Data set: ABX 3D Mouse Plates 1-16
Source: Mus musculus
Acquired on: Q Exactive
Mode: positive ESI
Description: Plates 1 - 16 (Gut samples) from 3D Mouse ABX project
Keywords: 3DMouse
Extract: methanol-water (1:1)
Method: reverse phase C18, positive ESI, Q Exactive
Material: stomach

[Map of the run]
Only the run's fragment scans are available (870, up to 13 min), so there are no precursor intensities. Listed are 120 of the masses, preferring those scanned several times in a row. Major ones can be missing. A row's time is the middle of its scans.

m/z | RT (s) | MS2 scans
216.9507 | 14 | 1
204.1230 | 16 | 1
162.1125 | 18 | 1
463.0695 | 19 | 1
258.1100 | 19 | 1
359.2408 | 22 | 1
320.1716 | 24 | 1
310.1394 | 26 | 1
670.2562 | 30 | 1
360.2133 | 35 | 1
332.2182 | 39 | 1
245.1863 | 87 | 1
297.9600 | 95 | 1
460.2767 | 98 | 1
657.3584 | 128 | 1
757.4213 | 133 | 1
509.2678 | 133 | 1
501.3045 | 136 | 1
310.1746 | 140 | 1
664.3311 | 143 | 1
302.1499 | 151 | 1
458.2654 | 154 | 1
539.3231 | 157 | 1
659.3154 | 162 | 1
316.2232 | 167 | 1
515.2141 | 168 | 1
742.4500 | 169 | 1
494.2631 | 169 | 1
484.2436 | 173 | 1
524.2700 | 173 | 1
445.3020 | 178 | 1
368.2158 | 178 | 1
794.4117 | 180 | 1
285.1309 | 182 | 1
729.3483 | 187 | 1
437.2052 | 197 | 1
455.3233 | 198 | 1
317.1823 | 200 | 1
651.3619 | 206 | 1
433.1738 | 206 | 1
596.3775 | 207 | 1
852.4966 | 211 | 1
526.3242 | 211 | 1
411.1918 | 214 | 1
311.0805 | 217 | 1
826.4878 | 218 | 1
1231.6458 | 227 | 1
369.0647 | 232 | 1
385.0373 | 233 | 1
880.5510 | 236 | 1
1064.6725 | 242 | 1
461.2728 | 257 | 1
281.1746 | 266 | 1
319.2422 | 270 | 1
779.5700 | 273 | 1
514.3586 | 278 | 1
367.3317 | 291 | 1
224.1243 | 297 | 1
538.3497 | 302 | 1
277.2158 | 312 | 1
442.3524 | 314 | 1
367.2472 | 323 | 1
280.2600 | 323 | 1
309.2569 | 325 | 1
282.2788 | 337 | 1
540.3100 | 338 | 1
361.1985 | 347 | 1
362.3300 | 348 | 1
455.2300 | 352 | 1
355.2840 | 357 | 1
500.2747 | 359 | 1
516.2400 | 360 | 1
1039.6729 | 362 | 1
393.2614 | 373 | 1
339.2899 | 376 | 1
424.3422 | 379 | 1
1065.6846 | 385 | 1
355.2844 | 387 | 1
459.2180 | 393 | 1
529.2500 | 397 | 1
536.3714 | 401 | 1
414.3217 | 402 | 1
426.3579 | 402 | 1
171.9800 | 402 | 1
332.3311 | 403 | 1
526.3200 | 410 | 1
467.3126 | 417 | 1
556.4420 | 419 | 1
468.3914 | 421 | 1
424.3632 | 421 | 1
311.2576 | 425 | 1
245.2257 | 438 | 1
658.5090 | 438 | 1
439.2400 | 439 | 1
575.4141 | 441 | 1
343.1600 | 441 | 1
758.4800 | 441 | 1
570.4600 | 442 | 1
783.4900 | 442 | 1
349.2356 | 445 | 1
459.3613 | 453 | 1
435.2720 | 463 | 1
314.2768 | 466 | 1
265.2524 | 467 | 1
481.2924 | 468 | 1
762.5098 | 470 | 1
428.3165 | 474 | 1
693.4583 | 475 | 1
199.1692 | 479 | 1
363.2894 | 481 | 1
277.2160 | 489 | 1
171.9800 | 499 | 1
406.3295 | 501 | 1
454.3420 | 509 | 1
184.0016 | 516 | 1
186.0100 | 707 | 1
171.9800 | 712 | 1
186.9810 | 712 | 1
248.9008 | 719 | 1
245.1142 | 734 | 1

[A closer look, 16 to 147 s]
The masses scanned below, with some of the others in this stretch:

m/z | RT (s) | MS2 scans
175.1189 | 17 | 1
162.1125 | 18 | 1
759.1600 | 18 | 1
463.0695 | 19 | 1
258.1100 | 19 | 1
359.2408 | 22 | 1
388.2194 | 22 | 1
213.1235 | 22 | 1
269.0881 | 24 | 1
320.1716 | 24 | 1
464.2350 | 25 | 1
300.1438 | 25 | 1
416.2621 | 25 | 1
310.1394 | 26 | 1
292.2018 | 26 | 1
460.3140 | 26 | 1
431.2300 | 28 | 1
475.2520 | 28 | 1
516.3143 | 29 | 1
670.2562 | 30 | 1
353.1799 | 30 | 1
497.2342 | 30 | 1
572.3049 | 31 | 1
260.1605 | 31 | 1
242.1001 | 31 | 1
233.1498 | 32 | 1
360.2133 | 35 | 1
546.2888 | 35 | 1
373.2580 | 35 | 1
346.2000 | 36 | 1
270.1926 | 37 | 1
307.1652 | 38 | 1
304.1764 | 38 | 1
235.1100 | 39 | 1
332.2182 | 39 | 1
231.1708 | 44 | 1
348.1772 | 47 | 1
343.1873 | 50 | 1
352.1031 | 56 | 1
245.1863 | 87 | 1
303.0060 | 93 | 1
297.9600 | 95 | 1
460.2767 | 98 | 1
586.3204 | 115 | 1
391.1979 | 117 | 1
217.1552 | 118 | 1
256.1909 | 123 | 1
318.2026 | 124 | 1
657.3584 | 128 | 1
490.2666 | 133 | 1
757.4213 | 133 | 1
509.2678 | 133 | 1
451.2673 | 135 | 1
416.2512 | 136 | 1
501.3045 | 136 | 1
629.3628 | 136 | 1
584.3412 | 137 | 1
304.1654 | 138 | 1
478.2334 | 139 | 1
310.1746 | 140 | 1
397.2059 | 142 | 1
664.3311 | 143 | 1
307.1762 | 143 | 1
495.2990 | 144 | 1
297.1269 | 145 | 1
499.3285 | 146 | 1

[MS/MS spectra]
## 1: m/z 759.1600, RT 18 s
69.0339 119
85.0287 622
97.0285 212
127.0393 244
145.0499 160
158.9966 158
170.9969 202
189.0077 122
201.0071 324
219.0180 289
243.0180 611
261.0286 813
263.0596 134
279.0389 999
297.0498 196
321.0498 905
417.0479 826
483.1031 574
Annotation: Low-mass fragments fit 127.0393 C6H7O3+, 97.0285 C5H5O2+, 85.0287 C4H5O2+, 69.0339 C4H5O+. Formula: undetermined. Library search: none.

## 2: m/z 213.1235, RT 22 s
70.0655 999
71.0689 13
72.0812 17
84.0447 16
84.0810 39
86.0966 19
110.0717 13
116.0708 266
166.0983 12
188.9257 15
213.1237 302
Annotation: Composition C10H17N2O3+; not identified further. (p = 1.00). Class: Carboxylic acids and derivatives.
Peak assignments:
213.1237 = C10H17N2O3+ precursor
116.0708 = C5H10NO2+ loss of C5H7NO
70.0655 = C4H8N+

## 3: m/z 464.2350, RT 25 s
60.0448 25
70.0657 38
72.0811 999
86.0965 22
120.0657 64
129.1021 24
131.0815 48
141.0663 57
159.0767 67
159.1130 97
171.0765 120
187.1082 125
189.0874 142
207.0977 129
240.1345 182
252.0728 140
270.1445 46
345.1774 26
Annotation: C18H34N5O9+; most likely C18H33N5O9 as [M+H]+. No structure assigned. (p = 0.97). Class: Polypeptides.
Peak assignments:
270.1445 = C12H20N3O4+
240.1345 = C11H18N3O3+
207.0977 = C7H15N2O5+
189.0874 = C7H13N2O4+
187.1082 = C8H15N2O3+
171.0765 = C7H11N2O3+
159.1130 = C7H15N2O2+
159.0767 = C6H11N2O3+
141.0663 = C6H9N2O2+
131.0815 = C5H11N2O2+
120.0657 = C4H10NO3+
72.0811 = C4H10N+
Possible structures for C18H33N5O9 [M+H]+ (probability):
12% CC(N)C(=O)NC(CO)C(=O)NC(C(=O)NC(CO)C(=O)NC(C(=O)O)C(C)O)C(C)C (in silico)
88% something else

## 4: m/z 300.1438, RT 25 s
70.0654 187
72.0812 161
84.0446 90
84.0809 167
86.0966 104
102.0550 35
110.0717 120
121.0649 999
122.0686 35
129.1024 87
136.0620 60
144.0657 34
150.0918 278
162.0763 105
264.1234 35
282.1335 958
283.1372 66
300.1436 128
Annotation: C14H22NO6+; most likely C14H21NO6 as [M+H]+. No structure assigned. (p = 0.98).
Peak assignments:
300.1436 = C14H22NO6+ precursor
282.1335 = C14H20NO5+ loss of H2O
162.0763 = C6H12NO4+
150.0918 = C9H12NO+
121.0649 = C8H9O+
86.0966 = C5H12N+
84.0809 = C5H10N+
84.0446 = C4H6NO+
72.0812 = C4H10N+
70.0654 = C4H8N+

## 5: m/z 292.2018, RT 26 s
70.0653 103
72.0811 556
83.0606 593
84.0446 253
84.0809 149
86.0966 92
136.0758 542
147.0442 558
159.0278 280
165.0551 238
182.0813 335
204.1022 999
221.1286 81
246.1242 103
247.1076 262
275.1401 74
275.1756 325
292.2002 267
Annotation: C16H26N3O2+; most likely C16H25N3O2 as [M+H]+. No structure assigned. (p = 0.94).
Peak assignments:
292.2002 = C16H26N3O2+ precursor
275.1756 = C16H23N2O2+ loss of NH3
221.1286 = C12H17N2O2+ loss of C4H9N
204.1022 = C12H14NO2+ loss of C4H12N2
147.0442 = C9H7O2+
136.0758 = C8H10NO+
86.0966 = C5H12N+
84.0809 = C5H10N+
84.0446 = C4H6NO+
83.0606 = C4H7N2+
72.0811 = C4H10N+
70.0653 = C4H8N+
Possible structures for C16H25N3O2 [M+H]+ (probability):
17% NCCCCNCCCNC(=O)C=Cc1ccc(O)cc1 (in silico)
9% p-Coumaroyl spermidine, NCCCNCCCCNC(=O)C=Cc1ccc(O)cc1
74% something else

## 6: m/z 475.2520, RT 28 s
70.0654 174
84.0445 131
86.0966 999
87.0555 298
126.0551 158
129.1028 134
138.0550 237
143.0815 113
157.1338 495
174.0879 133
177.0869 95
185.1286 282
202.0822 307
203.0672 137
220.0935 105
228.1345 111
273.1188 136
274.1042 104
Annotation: C19H35N6O8+; most likely C19H34N6O8 as [M+H]+. No structure assigned. (p = 0.95).
Peak assignments:
274.1042 = C10H16N3O6+
273.1188 = C10H17N4O5+
228.1345 = C10H18N3O3+
220.0935 = C7H14N3O5+
202.0822 = C7H12N3O4+
185.1286 = C9H17N2O2+
177.0869 = C6H13N2O4+
174.0879 = C6H12N3O3+
157.1338 = C8H17N2O+
143.0815 = C6H11N2O2+
138.0550 = C7H8NO2+
129.1028 = C6H13N2O+
126.0551 = C6H8NO2+
87.0555 = C3H7N2O+
86.0966 = C5H12N+
84.0445 = C4H6NO+
70.0654 = C4H8N+

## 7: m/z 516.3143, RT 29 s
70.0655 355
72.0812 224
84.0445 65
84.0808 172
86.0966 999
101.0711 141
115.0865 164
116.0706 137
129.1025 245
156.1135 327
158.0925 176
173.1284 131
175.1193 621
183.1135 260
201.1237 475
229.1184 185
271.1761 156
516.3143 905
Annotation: C22H42N7O7+; most likely C22H41N7O7 as [M+H]+. No structure assigned. (p = 0.93).
Peak assignments:
516.3143 = C22H42N7O7+ precursor
271.1761 = C12H23N4O3+
229.1184 = C10H17N2O4+
201.1237 = C9H17N2O3+
183.1135 = C9H15N2O2+
175.1193 = C6H15N4O2+
173.1284 = C8H17N2O2+
158.0925 = C6H12N3O2+
156.1135 = C7H14N3O+
129.1025 = C6H13N2O+
116.0706 = C5H10NO2+
115.0865 = C5H11N2O+
101.0711 = C4H9N2O+
86.0966 = C5H12N+
84.0808 = C5H10N+
84.0445 = C4H6NO+
72.0812 = C4H10N+
70.0655 = C4H8N+

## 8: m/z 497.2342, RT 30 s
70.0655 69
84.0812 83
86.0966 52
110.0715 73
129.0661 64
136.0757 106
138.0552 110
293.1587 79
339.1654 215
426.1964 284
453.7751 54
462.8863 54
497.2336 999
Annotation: Comes out with scan 6, and the two masses fit one molecule, C19H34N6O8, as [M+H]+ there and [M+Na]+ here. Without that clue: Low-mass fragments fit 138.0552 C7H8NO2+, 129.0661 C5H9N2O2+, 110.0715 C5H8N3+, 86.0966 C5H12N+, 84.0812 C5H10N+, 70.0655 C4H8N+. Formula: undetermined. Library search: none.

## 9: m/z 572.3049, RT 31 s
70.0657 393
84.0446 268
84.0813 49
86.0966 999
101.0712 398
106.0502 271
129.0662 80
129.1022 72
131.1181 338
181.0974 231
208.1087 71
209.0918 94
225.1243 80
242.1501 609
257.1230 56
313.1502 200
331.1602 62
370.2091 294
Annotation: C24H42N7O9+; most likely C24H41N7O9 as [M+H]+. No structure assigned. (p = 0.92). Class: Polypeptides.
Peak assignments:
257.1230 = C9H21O8+
242.1501 = C11H20N3O3+
225.1243 = C11H17N2O3+
209.0918 = C10H13N2O3+
208.1087 = C10H14N3O2+
181.0974 = C9H13N2O2+
131.1181 = C6H15N2O+
129.1022 = C6H13N2O+
129.0662 = C5H9N2O2+
106.0502 = C3H8NO3+
101.0712 = C4H9N2O+
86.0966 = C5H12N+
84.0813 = C5H10N+
84.0446 = C4H6NO+
70.0657 = C4H8N+
Possible structures for C24H41N7O9 [M+H]+ (probability):
19% CC(C)CC(N)C(=O)NC(CCC(N)=O)C(=O)NC(CCC(N)=O)C(=O)N1CCCC1C(=O)NC(CO)C(=O)O (in silico)
81% something else

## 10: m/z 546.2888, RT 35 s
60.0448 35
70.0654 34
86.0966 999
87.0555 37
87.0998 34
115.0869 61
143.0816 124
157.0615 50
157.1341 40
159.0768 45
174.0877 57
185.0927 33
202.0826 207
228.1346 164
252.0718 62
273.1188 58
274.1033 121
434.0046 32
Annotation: C22H40N7O9+; most likely C22H39N7O9 as [M+H]+. No structure assigned. (p = 0.93). Class: Polypeptides.
Peak assignments:
274.1033 = C10H16N3O6+
228.1346 = C10H18N3O3+
202.0826 = C7H12N3O4+
174.0877 = C6H12N3O3+
159.0768 = C6H11N2O3+
157.1341 = C8H17N2O+
157.0615 = C6H9N2O3+
143.0816 = C6H11N2O2+
115.0869 = C5H11N2O+
86.0966 = C5H12N+
Possible structures for C22H39N7O9 [M+H]+ (probability):
11% CC(C)CC(NC(=O)C(C)NC(=O)C(C)N)C(=O)NC(CC(N)=O)C(=O)NC(CO)C(=O)NC(C)C(=O)O (in silico)
89% something else

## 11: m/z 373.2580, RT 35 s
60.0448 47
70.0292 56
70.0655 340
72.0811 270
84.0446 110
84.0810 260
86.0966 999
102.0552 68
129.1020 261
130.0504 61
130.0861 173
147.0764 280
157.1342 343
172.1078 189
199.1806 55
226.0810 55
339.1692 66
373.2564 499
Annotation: Ion formula probably C16H33N6O4+. (p = 0.54).
Peak assignments:
373.2564 = C16H33N6O4+ precursor
199.1806 = C11H23N2O+
172.1078 = C7H14N3O2+
157.1342 = C8H17N2O+
147.0764 = C5H11N2O3+
130.0861 = C6H12NO2+
130.0504 = C5H8NO3+
129.1020 = C6H13N2O+
102.0552 = C4H8NO2+
86.0966 = C5H12N+
84.0810 = C5H10N+
84.0446 = C4H6NO+
72.0811 = C4H10N+
70.0655 = C4H8N+
70.0292 = C3H4NO+
60.0448 = C2H6NO+

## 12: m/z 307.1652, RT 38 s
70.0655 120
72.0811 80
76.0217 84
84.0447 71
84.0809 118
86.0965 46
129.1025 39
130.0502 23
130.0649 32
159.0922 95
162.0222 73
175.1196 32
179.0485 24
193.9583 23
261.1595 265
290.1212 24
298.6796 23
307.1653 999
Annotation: Ion formula probably C16H23N2O4+. (p = 0.82).
Peak assignments:
307.1653 = C16H23N2O4+ precursor
261.1595 = C15H21N2O2+ loss of CH2O2
179.0485 = C13H7O+
159.0922 = C10H11N2+
130.0649 = C9H8N+
130.0502 = C5H8NO3+
129.1025 = C6H13N2O+
86.0965 = C5H12N+
84.0809 = C5H10N+
84.0447 = C4H6NO+
72.0811 = C4H10N+
70.0655 = C4H8N+

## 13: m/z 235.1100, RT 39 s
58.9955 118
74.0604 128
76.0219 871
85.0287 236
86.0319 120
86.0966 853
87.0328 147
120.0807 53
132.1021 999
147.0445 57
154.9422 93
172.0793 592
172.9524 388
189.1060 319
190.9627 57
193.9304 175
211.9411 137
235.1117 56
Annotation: C9H19N2O3S+; most likely C9H18N2O3S as [M+H]+. No structure assigned. (p = 0.96).
Peak assignments:
235.1117 = C9H19N2O3S+ precursor
189.1060 = C8H17N2OS+ loss of CH2O2
172.0793 = C8H14NOS+ loss of CH5NO2
132.1021 = C6H14NO2+
120.0807 = C8H10N+
86.0966 = C5H12N+
85.0287 = C4H5O2+
76.0219 = C2H6NS+
74.0604 = C3H8NO+
58.9955 = C2H3S+
Possible structures for C9H18N2O3S [M+H]+ (probability):
50% Cys-Leu, CC(C)CC(NC(=O)C(N)CS)C(=O)O
3% Cysteinyl-Isoleucine, CCC(C)C(NC(=O)C(N)CS)C(=O)O
47% something else

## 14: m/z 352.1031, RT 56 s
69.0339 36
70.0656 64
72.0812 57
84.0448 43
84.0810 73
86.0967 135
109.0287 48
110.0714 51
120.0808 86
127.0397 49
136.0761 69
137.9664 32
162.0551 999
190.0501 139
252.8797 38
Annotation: Composition C16H18NO8+; not identified further. (p = 0.99).
Peak assignments:
190.0501 = C10H8NO3+
162.0551 = C9H8NO2+
136.0761 = C8H10NO+
127.0397 = C6H7O3+
120.0808 = C8H10N+
109.0287 = C6H5O2+
86.0967 = C5H12N+
84.0810 = C5H10N+
84.0448 = C4H6NO+
72.0812 = C4H10N+
70.0656 = C4H8N+

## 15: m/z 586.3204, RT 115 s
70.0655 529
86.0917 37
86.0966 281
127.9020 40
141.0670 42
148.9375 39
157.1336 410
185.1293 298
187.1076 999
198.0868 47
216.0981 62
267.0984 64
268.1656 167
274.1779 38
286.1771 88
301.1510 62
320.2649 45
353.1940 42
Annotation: C25H44N7O9+; most likely C25H43N7O9 as [M+H]+. No structure assigned. (p = 0.92). Class: Polypeptides.
Peak assignments:
320.2649 = C14H34N5O3+
268.1656 = C13H22N3O3+
216.0981 = C8H14N3O4+
198.0868 = C8H12N3O3+
187.1076 = C8H15N2O3+
185.1293 = C9H17N2O2+
157.1336 = C8H17N2O+
141.0670 = C6H9N2O2+
86.0966 = C5H12N+
70.0655 = C4H8N+

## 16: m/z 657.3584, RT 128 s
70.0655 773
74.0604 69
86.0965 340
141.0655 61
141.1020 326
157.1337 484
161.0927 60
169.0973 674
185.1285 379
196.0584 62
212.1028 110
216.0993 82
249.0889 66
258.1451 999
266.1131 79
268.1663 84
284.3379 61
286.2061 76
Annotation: Composition C28H49N8O10+; not identified further. (p = 0.90).
Peak assignments:
268.1663 = C13H22N3O3+
266.1131 = C12H16N3O4+
258.1451 = C11H20N3O4+
249.0889 = C13H9N6+
216.0993 = C9H10N7+
212.1028 = C9H14N3O3+
185.1285 = C9H17N2O2+
169.0973 = C8H13N2O2+
161.0927 = C6H13N2O3+
157.1337 = C8H17N2O+
141.1020 = C7H13N2O+
141.0655 = C6H9N2O2+
86.0965 = C5H12N+
74.0604 = C3H8NO+
70.0655 = C4H8N+

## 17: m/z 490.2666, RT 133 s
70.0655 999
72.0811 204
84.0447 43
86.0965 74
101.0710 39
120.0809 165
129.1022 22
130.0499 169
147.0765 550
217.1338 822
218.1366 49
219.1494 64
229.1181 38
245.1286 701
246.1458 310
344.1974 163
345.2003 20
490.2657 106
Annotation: C24H36N5O6+; most likely C24H35N5O6 as [M+H]+. No structure assigned. (p = 0.99). Class: Polypeptides.
Peak assignments:
490.2657 = C24H36N5O6+ precursor
344.1974 = C19H26N3O3+
246.1458 = C10H20N3O4+
245.1286 = C14H17N2O2+
219.1494 = C13H19N2O+
217.1338 = C13H17N2O+
147.0765 = C5H11N2O3+
130.0499 = C5H8NO3+
120.0809 = C8H10N+
86.0965 = C5H12N+
84.0447 = C4H6NO+
72.0811 = C4H10N+
70.0655 = C4H8N+
Possible structures for C24H35N5O6 [M+H]+ (probability):
23% CC(C)C(NC(=O)C(Cc1ccccc1)NC(=O)C1CCCN1)C(=O)NC(CCC(N)=O)C(=O)O (in silico)
77% something else

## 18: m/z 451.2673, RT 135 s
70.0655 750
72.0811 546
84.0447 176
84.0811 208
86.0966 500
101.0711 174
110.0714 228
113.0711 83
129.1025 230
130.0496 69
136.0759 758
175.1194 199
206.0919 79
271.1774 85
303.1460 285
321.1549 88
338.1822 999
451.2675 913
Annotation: [M+H]+ of C21H34N6O5; a weak lead is tyrosylisoleucylarginine, CCC(C)C(NC(=O)C(N)Cc1ccc(O)cc1)C(=O)NC(CCCN=C(N)N)C(=O)O or something close to it. (p = 0.52). Class: Polypeptides.
Peak assignments:
451.2675 = C21H35N6O5+ precursor
338.1822 = C15H24N5O4+
321.1549 = C15H21N4O4+
303.1460 = C15H19N4O3+
271.1774 = C12H23N4O3+
206.0919 = C10H12N3O2+
175.1194 = C6H15N4O2+
136.0759 = C8H10NO+
130.0496 = C5H8NO3+
129.1025 = C6H13N2O+
113.0711 = C5H9N2O+
110.0714 = C5H8N3+
101.0711 = C4H9N2O+
86.0966 = C5H12N+
84.0811 = C5H10N+
84.0447 = C4H6NO+
72.0811 = C4H10N+
70.0655 = C4H8N+

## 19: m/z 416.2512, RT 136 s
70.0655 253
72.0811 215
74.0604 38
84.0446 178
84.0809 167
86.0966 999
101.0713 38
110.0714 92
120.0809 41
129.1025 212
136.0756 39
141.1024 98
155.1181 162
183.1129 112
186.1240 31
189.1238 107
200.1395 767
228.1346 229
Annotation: C18H34N5O6+; most likely C18H33N5O6 as [M+H]+. No structure assigned. (p = 0.95). Class: Polypeptides.
Peak assignments:
228.1346 = C10H18N3O3+
200.1395 = C9H18N3O2+
189.1238 = C8H17N2O3+
183.1129 = C9H15N2O2+
155.1181 = C8H15N2O+
141.1024 = C7H13N2O+
129.1025 = C6H13N2O+
120.0809 = C8H10N+
110.0714 = C5H8N3+
86.0966 = C5H12N+
84.0809 = C5H10N+
84.0446 = C4H6NO+
72.0811 = C4H10N+
70.0655 = C4H8N+

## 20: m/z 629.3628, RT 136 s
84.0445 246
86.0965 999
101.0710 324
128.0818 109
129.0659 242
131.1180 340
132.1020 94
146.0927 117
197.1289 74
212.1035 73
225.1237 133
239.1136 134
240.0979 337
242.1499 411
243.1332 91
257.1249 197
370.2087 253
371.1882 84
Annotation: C27H49N8O9+; most likely C27H48N8O9 as [M+H]+. No structure assigned. (p = 0.88). Class: Polypeptides.
Peak assignments:
371.1882 = C11H27N6O8+
242.1499 = C11H20N3O3+
240.0979 = C10H14N3O4+
225.1237 = C11H17N2O3+
212.1035 = C9H14N3O3+
197.1289 = C10H17N2O2+
146.0927 = C5H12N3O2+
132.1020 = C6H14NO2+
131.1180 = C6H15N2O+
129.0659 = C5H9N2O2+
128.0818 = C5H10N3O+
101.0710 = C4H9N2O+
86.0965 = C5H12N+
84.0445 = C4H6NO+

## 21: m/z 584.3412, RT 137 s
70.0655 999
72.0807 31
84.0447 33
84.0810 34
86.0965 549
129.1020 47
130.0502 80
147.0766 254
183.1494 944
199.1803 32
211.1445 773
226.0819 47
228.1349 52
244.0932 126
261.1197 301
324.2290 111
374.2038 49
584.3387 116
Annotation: C26H46N7O8+; most likely C26H45N7O8 as [M+H]+. No structure assigned. (p = 0.97). Class: Polypeptides.
Peak assignments:
584.3387 = C26H46N7O8+ precursor
374.2038 = C15H28N5O6+
324.2290 = C17H30N3O3+
261.1197 = C9H17N4O5+
244.0932 = C9H14N3O5+
228.1349 = C10H18N3O3+
226.0819 = C9H12N3O4+
211.1445 = C11H19N2O2+
183.1494 = C10H19N2O+
147.0766 = C5H11N2O3+
130.0502 = C5H8NO3+
129.1020 = C6H13N2O+
86.0965 = C5H12N+
70.0655 = C4H8N+

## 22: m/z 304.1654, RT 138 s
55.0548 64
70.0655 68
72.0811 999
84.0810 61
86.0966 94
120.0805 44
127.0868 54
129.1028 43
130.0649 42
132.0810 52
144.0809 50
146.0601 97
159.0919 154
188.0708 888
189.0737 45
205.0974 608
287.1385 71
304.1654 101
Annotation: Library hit: Val-trp; C16H21N3O3; [M+H]+; OC(=O)C(Cc1c[nH]c2ccccc12)NC(=O)C(N)C(C)C. Compound class: Organic acids and derivatives / Carboxylic acids and derivatives.
Peak assignments:
304.1654 = C16H22N3O3+ precursor
287.1385 = C16H19N2O3+ loss of NH3
205.0974 = C11H13N2O2+ loss of C5H9NO
188.0708 = C11H10NO2+
159.0919 = C10H11N2+ tryptophan immonium
146.0601 = C9H8NO+
144.0809 = C10H10N+
132.0810 = C9H10N+
130.0649 = C9H8N+ indolylmethyl (quinolinium)
129.1028 = C6H13N2O+
127.0868 = C6H11N2O+
120.0805 = C8H10N+
86.0966 = C5H12N+
84.0810 = C5H10N+
72.0811 = C4H10N+ valine immonium
70.0655 = C4H8N+
55.0548 = C4H7+

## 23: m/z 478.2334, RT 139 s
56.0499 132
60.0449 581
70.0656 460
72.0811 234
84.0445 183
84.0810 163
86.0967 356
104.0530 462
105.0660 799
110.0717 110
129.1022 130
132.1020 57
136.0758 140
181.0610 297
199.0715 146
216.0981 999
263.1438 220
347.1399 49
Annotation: C19H36N5O7S+; most likely C19H35N5O7S as [M+H]+. No structure assigned. (p = 0.98). Class: Carboxylic acids and derivatives.
Peak assignments:
347.1399 = C13H23N4O5S+
263.1438 = C11H23N2O3S+
216.0981 = C8H14N3O4+
199.0715 = C8H11N2O4+
181.0610 = C8H9N2O3+
136.0758 = C8H10NO+
132.1020 = C6H14NO2+
129.1022 = C6H13N2O+
110.0717 = C5H8N3+
105.0660 = C3H9N2O2+
104.0530 = C4H10NS+
86.0967 = C5H12N+
84.0810 = C5H10N+
84.0445 = C4H6NO+
72.0811 = C4H10N+
70.0656 = C4H8N+
60.0449 = C2H6NO+
56.0499 = C3H6N+
Possible structures for C19H35N5O7S [M+H]+ (probability):
7% CSCCC(NC(=O)C(CCC(N)=O)NC(=O)C(N)CO)C(=O)NC(CC(C)C)C(=O)O (in silico)
3% CCC(C)C(NC(=O)C(CCSC)NC(=O)C(CCC(N)=O)NC(=O)C(N)CO)C(=O)O (in silico)
90% something else

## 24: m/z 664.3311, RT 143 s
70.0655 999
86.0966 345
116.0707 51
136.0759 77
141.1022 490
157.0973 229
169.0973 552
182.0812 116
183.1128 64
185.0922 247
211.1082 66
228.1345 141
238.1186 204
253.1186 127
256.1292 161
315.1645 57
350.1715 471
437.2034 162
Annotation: C30H46N7O10+; most likely C30H45N7O10 as [M+H]+. No structure assigned. (p = 0.92). Class: Polypeptides.
Peak assignments:
437.2034 = C20H29N4O7+
315.1645 = C12H27O9+
256.1292 = C11H18N3O4+
253.1186 = C12H17N2O4+
238.1186 = C11H16N3O3+
228.1345 = C10H18N3O3+
211.1082 = C10H15N2O3+
185.0922 = C8H13N2O3+
183.1128 = C9H15N2O2+
182.0812 = C9H12NO3+
169.0973 = C8H13N2O2+
157.0973 = C7H13N2O2+
141.1022 = C7H13N2O+
136.0759 = C8H10NO+
116.0707 = C5H10NO2+
86.0966 = C5H12N+
70.0655 = C4H8N+
Possible structures for C30H45N7O10 [M+H]+ (probability):
17% CC(C)CC(N)C(=O)NC(CC(N)=O)C(=O)NC(CO)C(=O)N1CCCC1C(=O)NC(C)C(=O)NC(Cc1ccc(O)cc1)C(=O)O (in silico)
83% something else

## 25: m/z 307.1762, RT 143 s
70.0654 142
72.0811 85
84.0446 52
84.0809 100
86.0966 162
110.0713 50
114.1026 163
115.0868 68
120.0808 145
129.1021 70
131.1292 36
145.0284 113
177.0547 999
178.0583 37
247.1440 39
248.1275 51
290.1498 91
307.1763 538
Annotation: [M+H]+ of C15H22N4O3: Feruloyl agmatine, COc1cc(C=CC(=O)NCCCCNC(=N)N)ccc1O, or an isomer much like it. (p = 0.92). Class: Cinnamic acids and derivatives.
Peak assignments:
307.1763 = C15H23N4O3+ precursor
290.1498 = C15H20N3O3+ loss of NH3
248.1275 = C14H18NO3+ loss of CH5N3
177.0547 = C10H9O3+
145.0284 = C9H5O2+
129.1021 = C6H13N2O+
120.0808 = C8H10N+
115.0868 = C5H11N2O+
114.1026 = C5H12N3+
110.0713 = C5H8N3+
86.0966 = C5H12N+
84.0809 = C5H10N+
84.0446 = C4H6NO+
72.0811 = C4H10N+
70.0654 = C4H8N+
Possible structures for C15H22N4O3 [M+H]+ (probability):
44% Feruloyl agmatine, COc1cc(C=CC(=O)NCCCCNC(=N)N)ccc1O
56% something else

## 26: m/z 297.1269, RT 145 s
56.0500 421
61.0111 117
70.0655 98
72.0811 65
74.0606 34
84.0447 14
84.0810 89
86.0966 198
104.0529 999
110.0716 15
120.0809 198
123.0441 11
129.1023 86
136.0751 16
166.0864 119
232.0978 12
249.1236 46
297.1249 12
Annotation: H-Met-Phe-OH, C14H20N2O3S, [M+H]+, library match (level 2). SMILES CSCCC(N)C(=O)NC(Cc1ccccc1)C(=O)O.
Peak assignments:
297.1249 = C14H21N2O3S+ precursor
249.1236 = C13H17N2O3+ loss of CH4S
232.0978 = C13H14NO3+
166.0864 = C9H12NO2+
120.0809 = C8H10N+ phenylalanine immonium
104.0529 = C4H10NS+
86.0966 = C5H12N+
84.0810 = C5H10N+
84.0447 = C4H6NO+
74.0606 = C3H8NO+
72.0811 = C4H10N+
70.0655 = C4H8N+
61.0111 = C2H5S+
56.0500 = C3H6N+

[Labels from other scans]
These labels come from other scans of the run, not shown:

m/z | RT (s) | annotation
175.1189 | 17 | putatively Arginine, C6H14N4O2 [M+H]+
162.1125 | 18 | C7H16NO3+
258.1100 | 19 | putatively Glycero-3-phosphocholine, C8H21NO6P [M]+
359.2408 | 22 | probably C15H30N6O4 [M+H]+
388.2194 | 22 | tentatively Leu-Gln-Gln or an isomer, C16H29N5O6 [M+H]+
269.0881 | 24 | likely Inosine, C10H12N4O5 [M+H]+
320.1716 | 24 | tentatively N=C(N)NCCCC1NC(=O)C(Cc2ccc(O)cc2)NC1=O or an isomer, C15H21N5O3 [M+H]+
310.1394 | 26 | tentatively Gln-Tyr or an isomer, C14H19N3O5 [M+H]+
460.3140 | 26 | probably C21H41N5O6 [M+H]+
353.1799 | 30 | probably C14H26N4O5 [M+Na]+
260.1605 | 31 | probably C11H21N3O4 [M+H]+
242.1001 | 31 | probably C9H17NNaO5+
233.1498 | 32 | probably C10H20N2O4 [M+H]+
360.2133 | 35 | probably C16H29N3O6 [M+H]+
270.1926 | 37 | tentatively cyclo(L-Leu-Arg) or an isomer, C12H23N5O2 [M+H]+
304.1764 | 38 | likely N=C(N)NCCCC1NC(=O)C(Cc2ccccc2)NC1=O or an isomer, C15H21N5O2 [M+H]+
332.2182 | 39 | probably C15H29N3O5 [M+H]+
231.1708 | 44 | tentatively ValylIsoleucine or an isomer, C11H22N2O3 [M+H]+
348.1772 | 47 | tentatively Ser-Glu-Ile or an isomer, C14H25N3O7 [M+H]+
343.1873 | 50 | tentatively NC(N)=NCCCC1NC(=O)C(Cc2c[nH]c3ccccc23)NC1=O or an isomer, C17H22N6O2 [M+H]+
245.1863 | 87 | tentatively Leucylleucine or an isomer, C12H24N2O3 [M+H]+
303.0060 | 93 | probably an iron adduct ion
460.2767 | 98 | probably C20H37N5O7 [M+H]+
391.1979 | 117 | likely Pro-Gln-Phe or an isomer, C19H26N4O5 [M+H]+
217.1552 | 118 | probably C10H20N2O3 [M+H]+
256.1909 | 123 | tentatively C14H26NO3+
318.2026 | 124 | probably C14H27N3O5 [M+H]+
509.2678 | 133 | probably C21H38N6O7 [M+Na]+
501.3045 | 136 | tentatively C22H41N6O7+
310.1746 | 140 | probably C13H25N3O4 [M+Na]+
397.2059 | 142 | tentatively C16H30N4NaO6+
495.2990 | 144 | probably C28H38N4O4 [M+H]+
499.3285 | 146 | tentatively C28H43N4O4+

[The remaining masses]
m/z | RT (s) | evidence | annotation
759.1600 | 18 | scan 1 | no label
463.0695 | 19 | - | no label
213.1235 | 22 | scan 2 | C10H17N2O3+
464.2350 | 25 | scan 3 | probably C18H33N5O9 [M+H]+
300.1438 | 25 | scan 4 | probably C14H21NO6 [M+H]+
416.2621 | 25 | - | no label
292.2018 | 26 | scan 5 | probably C16H25N3O2 [M+H]+
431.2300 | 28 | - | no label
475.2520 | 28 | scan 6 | probably C19H34N6O8 [M+H]+
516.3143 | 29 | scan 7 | probably C22H41N7O7 [M+H]+
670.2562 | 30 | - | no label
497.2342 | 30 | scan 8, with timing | probably [M+Na]+ of the molecule that gives 475.2520 (C19H34N6O8)
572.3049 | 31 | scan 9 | probably C24H41N7O9 [M+H]+
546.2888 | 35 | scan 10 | probably C22H39N7O9 [M+H]+
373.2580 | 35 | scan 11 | tentatively C16H33N6O4+
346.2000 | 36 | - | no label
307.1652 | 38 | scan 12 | tentatively C16H23N2O4+
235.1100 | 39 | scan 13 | probably C9H18N2O3S [M+H]+
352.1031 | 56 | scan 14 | C16H18NO8+
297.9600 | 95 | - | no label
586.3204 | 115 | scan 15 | probably C25H43N7O9 [M+H]+
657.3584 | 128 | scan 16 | C28H49N8O10+
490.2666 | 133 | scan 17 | probably C24H35N5O6 [M+H]+
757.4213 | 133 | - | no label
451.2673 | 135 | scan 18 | tentatively tyrosylisoleucylarginine or an isomer, C21H34N6O5 [M+H]+
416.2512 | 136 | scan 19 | probably C18H33N5O6 [M+H]+
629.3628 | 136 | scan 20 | probably C27H48N8O9 [M+H]+
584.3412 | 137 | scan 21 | probably C26H45N7O8 [M+H]+
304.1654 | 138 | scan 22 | putatively Val-trp, C16H21N3O3 [M+H]+
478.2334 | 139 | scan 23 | probably C19H35N5O7S [M+H]+
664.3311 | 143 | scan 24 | probably C30H45N7O10 [M+H]+
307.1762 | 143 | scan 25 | Feruloyl agmatine or an isomer, C15H22N4O3 [M+H]+
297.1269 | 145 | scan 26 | putatively H-Met-Phe-OH, C14H20N2O3S [M+H]+

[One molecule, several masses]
- At 28 s, 2 masses probably come from one molecule, C19H34N6O8: 475.2520 [M+H]+ and 497.2342 [M+Na]+.